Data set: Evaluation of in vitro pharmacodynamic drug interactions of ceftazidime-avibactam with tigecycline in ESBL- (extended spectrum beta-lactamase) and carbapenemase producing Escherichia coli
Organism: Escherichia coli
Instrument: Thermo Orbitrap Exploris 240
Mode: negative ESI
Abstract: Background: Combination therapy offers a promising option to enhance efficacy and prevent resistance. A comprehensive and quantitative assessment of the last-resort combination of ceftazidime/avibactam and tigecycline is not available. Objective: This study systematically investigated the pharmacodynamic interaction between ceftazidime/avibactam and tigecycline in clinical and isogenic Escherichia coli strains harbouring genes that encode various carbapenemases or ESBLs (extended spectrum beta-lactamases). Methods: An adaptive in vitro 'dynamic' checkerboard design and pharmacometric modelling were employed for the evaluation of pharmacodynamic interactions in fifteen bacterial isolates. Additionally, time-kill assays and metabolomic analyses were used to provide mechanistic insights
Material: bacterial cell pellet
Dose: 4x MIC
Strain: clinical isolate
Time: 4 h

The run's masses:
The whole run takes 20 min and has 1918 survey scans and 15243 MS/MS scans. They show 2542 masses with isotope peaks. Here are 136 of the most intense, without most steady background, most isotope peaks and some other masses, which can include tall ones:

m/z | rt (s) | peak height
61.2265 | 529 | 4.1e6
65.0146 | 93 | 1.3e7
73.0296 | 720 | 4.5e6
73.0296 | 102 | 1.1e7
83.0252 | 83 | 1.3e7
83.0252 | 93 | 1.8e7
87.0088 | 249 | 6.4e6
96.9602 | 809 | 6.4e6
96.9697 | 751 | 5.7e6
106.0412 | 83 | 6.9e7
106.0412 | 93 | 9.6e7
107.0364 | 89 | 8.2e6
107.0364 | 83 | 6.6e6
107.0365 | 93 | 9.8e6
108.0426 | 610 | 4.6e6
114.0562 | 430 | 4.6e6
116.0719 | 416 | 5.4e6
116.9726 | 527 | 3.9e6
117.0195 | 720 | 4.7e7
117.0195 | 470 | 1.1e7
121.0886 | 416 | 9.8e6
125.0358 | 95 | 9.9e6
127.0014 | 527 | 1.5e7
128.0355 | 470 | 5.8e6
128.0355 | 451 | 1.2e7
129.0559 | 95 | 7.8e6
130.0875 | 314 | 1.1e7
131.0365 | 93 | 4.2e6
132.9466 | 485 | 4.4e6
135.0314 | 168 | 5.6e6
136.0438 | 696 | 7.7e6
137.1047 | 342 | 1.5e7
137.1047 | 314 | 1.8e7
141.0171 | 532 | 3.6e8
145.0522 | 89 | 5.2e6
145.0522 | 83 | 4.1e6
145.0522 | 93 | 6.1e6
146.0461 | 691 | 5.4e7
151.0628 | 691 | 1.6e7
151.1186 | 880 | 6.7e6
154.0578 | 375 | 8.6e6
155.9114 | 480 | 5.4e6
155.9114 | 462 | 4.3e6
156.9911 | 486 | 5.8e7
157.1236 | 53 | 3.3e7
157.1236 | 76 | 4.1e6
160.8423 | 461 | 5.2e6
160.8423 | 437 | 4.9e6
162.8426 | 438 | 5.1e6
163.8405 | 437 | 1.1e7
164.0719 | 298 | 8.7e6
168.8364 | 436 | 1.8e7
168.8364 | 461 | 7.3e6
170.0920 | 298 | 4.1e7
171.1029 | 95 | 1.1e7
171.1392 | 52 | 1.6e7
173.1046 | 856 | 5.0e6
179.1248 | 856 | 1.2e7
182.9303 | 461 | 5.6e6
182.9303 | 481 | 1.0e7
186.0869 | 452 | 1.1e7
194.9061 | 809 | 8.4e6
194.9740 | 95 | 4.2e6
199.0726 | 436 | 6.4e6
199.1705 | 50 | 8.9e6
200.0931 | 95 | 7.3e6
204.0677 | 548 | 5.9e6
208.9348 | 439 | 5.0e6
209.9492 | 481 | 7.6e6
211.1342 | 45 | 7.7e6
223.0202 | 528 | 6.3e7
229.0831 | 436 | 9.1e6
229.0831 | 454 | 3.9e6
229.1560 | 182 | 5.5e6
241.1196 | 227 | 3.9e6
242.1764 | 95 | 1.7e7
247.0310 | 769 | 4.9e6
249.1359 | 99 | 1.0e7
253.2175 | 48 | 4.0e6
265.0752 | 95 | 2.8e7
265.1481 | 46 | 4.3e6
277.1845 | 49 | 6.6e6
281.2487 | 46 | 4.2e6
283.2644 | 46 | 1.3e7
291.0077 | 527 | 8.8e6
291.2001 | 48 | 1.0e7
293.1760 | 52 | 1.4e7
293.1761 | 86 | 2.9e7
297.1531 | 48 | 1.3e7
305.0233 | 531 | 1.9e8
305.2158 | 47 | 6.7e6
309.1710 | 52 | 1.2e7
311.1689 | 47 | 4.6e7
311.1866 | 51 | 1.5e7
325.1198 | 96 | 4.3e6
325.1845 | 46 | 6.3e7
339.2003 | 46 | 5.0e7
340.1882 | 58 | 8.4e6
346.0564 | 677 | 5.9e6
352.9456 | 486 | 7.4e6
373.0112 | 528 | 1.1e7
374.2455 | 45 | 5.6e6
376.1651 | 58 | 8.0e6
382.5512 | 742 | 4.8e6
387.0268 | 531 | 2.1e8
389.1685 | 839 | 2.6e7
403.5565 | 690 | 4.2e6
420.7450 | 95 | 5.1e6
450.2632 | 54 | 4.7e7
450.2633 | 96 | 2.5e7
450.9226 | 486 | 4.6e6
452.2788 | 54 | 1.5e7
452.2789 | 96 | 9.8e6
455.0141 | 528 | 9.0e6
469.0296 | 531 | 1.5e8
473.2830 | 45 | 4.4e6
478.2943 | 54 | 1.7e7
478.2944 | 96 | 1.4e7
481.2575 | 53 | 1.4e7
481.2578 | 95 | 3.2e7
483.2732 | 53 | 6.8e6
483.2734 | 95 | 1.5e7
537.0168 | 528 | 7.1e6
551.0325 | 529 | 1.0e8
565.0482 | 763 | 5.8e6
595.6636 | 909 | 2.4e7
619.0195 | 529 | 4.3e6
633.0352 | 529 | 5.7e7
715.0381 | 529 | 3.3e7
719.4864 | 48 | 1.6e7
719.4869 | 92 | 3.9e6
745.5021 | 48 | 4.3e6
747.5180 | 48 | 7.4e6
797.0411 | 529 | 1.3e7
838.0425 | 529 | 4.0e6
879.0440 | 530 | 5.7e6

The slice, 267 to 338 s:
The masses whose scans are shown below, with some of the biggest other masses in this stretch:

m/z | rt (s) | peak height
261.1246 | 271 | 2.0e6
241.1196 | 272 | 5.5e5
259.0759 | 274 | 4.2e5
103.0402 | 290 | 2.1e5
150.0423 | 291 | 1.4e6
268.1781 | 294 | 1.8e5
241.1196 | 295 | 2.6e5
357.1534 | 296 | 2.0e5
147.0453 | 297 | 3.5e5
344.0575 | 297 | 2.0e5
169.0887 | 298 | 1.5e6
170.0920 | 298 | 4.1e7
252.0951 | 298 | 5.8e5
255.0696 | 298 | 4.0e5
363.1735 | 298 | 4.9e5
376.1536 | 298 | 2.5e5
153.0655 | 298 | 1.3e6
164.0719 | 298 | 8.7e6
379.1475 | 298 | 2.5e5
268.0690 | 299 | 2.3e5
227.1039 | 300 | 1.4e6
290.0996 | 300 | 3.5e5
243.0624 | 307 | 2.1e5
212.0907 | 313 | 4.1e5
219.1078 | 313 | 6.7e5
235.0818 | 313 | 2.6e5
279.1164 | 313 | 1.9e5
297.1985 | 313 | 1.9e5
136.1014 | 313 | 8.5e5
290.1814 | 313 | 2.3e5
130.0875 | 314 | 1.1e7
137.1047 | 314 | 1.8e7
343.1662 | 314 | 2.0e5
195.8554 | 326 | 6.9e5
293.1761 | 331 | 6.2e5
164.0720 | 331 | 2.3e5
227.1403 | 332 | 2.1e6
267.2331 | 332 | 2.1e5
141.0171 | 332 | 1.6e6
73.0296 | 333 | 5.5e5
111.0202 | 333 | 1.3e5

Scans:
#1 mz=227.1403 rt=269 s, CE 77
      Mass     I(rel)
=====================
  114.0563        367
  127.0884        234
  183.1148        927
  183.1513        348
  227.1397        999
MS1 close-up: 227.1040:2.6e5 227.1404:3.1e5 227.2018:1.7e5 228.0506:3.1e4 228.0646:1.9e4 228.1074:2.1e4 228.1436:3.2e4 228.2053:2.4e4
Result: The ion is C11H19N2O3-.
Peaks:
- 114.0563: C5H8NO2-
- 127.0884: C6H11N2O-
- 183.1148: C9H15N2O2- (C2H4O lost)
- 183.1513: C10H19N2O- (CO2 lost)
- 227.1397: C11H19N2O3- (precursor)

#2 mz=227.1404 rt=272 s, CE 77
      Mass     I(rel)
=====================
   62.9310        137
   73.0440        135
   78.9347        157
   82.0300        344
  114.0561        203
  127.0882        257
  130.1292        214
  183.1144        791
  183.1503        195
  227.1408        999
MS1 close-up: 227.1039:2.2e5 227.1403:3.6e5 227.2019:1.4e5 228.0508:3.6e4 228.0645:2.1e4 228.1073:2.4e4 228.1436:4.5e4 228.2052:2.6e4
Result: The ion is C11H19N2O3-. Class: Carboxylic acids and derivatives.
Peaks:
- 82.0300: C4H4NO-
- 114.0561: C5H8NO2-
- 127.0882: C6H11N2O-
- 183.1144: C9H15N2O2- (C2H4O lost)
- 183.1503: C10H19N2O- (CO2 lost)
- 227.1408: C11H19N2O3- (precursor)

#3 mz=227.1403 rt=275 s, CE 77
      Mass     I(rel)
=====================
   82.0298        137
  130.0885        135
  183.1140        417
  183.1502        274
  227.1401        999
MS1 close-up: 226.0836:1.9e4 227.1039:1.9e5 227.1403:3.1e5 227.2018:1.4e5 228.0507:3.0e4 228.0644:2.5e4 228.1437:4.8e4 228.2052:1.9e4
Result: The ion is C11H19N2O3-. Class: Carboxylic acids and derivatives.
Peaks:
- 82.0298: C4H4NO-
- 130.0885: C6H12NO2- (C5H7NO lost)
- 183.1140: C9H15N2O2- (C2H4O lost)
- 183.1502: C10H19N2O- (CO2 lost)
- 227.1401: C11H19N2O3- (precursor)

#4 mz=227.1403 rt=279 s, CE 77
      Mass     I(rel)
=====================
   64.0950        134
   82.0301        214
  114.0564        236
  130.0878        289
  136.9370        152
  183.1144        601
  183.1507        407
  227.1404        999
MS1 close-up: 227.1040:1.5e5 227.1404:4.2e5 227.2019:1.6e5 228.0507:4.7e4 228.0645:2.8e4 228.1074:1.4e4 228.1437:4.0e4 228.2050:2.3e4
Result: The ion is C11H19N2O3-. Class: Carboxylic acids and derivatives.
Peaks:
- 82.0301: C4H4NO-
- 114.0564: C5H8NO2-
- 130.0878: C6H12NO2- (C5H7NO lost)
- 183.1144: C9H15N2O2- (C2H4O lost)
- 183.1507: C10H19N2O- (CO2 lost)
- 227.1404: C11H19N2O3- (precursor)

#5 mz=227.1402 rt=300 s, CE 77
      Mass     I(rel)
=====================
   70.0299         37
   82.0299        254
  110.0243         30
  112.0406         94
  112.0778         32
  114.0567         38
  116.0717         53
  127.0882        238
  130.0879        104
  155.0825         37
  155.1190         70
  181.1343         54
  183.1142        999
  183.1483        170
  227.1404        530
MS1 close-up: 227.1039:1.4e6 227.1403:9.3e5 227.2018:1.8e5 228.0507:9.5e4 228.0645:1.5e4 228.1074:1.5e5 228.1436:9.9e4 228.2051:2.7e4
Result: The ion is C11H19N2O3-.
Peaks:
- 82.0299: C4H4NO-
- 112.0406: C5H6NO2-
- 116.0717: C5H10NO2-
- 127.0882: C6H11N2O-
- 130.0879: C6H12NO2- (C5H7NO lost)
- 155.1190: C8H15N2O- (C3H4O2 lost)
- 181.1343: C10H17N2O- (CH2O2 lost)
- 183.1142: C9H15N2O2- (C2H4O lost)
- 227.1404: C11H19N2O3- (precursor)

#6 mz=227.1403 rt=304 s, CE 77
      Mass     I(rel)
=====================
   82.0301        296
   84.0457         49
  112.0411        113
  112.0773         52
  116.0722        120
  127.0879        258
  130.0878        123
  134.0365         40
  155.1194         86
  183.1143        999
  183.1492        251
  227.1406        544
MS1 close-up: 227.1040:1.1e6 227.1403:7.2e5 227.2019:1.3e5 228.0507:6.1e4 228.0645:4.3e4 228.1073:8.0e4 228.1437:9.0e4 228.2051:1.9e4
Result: The ion is C11H19N2O3-.
Peaks:
- 82.0301: C4H4NO-
- 84.0457: C4H6NO-
- 112.0411: C5H6NO2-
- 112.0773: C6H10NO-
- 116.0722: C5H10NO2-
- 127.0879: C6H11N2O-
- 130.0878: C6H12NO2- (C5H7NO lost)
- 155.1194: C8H15N2O- (C3H4O2 lost)
- 183.1143: C9H15N2O2- (C2H4O lost)
- 227.1406: C11H19N2O3- (precursor)

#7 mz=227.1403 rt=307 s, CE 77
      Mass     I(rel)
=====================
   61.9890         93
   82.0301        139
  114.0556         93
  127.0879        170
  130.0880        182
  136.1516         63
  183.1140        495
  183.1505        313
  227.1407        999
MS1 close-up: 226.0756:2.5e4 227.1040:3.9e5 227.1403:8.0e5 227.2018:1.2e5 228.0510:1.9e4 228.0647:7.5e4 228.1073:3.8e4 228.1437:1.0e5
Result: The ion is C11H19N2O3-.
Peaks:
- 82.0301: C4H4NO-
- 114.0556: C5H8NO2-
- 127.0879: C6H11N2O-
- 130.0880: C6H12NO2- (C5H7NO lost)
- 183.1140: C9H15N2O2- (C2H4O lost)
- 183.1505: C10H19N2O- (CO2 lost)
- 227.1407: C11H19N2O3- (precursor)

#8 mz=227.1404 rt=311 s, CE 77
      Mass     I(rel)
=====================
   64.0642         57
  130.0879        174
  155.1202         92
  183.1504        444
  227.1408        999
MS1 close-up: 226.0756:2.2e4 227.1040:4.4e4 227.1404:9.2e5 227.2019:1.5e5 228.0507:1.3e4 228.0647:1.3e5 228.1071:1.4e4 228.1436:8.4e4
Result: The ion is C11H19N2O3-. Class: Carboxylic acids and derivatives.
Peaks:
- 130.0879: C6H12NO2- (C5H7NO lost)
- 155.1202: C8H15N2O- (C3H4O2 lost)
- 183.1504: C10H19N2O- (CO2 lost)
- 227.1408: C11H19N2O3- (precursor)

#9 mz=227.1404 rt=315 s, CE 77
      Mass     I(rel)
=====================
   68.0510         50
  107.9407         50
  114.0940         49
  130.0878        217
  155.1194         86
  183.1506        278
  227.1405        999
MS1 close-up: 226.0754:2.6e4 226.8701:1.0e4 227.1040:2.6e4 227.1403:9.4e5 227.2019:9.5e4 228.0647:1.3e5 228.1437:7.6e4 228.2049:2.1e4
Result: The ion is C11H19N2O3-. Class: Carboxylic acids and derivatives.
Peaks:
- 68.0510: C4H6N-
- 130.0878: C6H12NO2- (C5H7NO lost)
- 155.1194: C8H15N2O- (C3H4O2 lost)
- 183.1506: C10H19N2O- (CO2 lost)
- 227.1405: C11H19N2O3- (precursor)

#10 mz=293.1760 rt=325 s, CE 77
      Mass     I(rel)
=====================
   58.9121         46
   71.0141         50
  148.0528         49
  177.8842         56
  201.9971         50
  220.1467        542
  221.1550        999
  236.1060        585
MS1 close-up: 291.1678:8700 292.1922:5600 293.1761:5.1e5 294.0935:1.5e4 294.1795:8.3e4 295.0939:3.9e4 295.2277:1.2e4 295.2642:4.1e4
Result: Level 4: C15H22O2 | [M+CH3COO]-.
Peaks:
- 71.0141: C3H3O2-
- 220.1467: C14H20O2-•
- 221.1550: C14H21O2- (C3H4O2 lost)
- 236.1060: C13H16O4-•

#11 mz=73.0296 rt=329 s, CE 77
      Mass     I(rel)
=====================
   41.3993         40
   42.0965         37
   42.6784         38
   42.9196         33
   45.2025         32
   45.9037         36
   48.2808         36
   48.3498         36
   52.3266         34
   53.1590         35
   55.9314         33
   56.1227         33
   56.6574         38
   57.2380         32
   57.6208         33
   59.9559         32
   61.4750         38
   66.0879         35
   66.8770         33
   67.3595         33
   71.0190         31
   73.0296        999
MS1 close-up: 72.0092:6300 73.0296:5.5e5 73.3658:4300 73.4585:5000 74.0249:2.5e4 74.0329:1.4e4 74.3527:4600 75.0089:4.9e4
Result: The ion is C3H5O2-.

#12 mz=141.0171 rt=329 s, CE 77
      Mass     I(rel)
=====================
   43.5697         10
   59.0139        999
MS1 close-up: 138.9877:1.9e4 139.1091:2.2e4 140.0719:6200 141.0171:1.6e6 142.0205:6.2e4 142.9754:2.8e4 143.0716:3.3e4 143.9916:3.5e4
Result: The ion is C4H6NaO4-. Another ion of the same compound would help confirm this.
Peaks:
- 59.0139: C2H3O2- (C2H3NaO2 lost)

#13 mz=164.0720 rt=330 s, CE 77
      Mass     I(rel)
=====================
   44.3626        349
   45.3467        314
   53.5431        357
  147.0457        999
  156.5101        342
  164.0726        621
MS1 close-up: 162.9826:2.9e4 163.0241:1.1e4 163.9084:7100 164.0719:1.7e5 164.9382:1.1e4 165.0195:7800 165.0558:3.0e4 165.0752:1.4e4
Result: The ion is C9H10NO2-. A better scan would help confirm this.

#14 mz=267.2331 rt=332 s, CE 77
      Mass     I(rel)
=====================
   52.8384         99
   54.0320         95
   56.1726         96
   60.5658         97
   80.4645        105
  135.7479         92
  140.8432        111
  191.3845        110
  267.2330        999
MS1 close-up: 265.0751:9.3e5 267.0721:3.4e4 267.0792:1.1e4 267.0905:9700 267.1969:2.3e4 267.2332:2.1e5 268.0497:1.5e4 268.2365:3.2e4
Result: Tentative composition C17H31O2-. A better scan would help confirm this.

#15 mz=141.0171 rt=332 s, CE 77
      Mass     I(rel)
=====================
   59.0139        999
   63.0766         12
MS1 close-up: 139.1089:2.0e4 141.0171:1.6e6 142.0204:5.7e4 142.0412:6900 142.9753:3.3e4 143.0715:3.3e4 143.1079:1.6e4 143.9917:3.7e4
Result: Tentative composition C4H6NaO4-. Another ion of the same compound would help confirm this.
Peaks:
- 59.0139: C2H3O2- (C2H3NaO2 lost)

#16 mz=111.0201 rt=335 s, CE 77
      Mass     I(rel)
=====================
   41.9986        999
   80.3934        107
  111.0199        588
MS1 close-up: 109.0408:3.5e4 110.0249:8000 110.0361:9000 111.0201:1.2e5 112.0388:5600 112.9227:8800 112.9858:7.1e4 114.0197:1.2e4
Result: The ion is C4H3N2O2-. A better scan would help confirm this.
Peaks:
- 41.9986: CNO- (C3H3NO lost)
- 111.0199: C4H3N2O2- (precursor)

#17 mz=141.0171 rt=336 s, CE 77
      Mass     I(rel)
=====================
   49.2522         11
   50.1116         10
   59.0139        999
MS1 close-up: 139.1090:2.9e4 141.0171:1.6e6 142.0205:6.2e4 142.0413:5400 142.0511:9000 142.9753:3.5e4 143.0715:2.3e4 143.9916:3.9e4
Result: Tentative composition C4H6NaO4-. Another ion of the same compound would help confirm this.
Peaks:
- 59.0139: C2H3O2- (C2H3NaO2 lost)

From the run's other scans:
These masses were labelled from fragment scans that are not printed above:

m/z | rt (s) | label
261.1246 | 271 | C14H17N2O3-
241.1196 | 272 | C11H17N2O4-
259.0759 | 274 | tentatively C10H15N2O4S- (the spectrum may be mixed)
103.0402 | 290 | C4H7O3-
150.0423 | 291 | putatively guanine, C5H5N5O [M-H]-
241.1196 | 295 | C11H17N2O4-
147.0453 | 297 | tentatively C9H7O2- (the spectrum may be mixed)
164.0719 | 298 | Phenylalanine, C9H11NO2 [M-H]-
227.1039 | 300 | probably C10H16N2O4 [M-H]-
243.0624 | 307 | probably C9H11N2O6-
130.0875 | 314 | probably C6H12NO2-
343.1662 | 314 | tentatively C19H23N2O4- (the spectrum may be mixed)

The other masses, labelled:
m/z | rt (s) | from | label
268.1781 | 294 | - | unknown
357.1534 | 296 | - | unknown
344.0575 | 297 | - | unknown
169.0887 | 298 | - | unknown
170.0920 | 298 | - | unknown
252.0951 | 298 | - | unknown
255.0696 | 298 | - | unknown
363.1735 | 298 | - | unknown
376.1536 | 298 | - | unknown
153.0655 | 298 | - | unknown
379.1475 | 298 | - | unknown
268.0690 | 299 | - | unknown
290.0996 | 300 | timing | probably [M+NO3]- of the molecule that gives 227.1039 (C10H16N2O4)
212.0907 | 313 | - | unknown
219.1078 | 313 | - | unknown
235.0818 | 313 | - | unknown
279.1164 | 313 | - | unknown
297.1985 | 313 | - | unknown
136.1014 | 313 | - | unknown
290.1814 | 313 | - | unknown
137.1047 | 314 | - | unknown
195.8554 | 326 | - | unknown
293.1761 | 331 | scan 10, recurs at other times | probably C15H22O2 [M+CH3COO]- (perhaps background, or a peak's tail)
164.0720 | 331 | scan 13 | probably C9H10NO2-
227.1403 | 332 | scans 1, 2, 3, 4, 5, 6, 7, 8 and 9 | C11H19N2O3-
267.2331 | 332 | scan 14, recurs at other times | tentatively C17H31O2- (perhaps background, or a peak's tail)
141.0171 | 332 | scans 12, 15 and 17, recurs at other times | probably C4H6NaO4- (perhaps background, or a peak's tail)
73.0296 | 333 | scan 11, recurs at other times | probably C3H5O2- (perhaps background, or a peak's tail)
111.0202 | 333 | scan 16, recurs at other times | probably C4H3N2O2- (perhaps background, or a peak's tail)

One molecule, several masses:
- At 300 s, 2 masses probably come from one molecule, C10H16N2O4: 227.1039 [M-H]- and 290.0996 [M+NO3]-.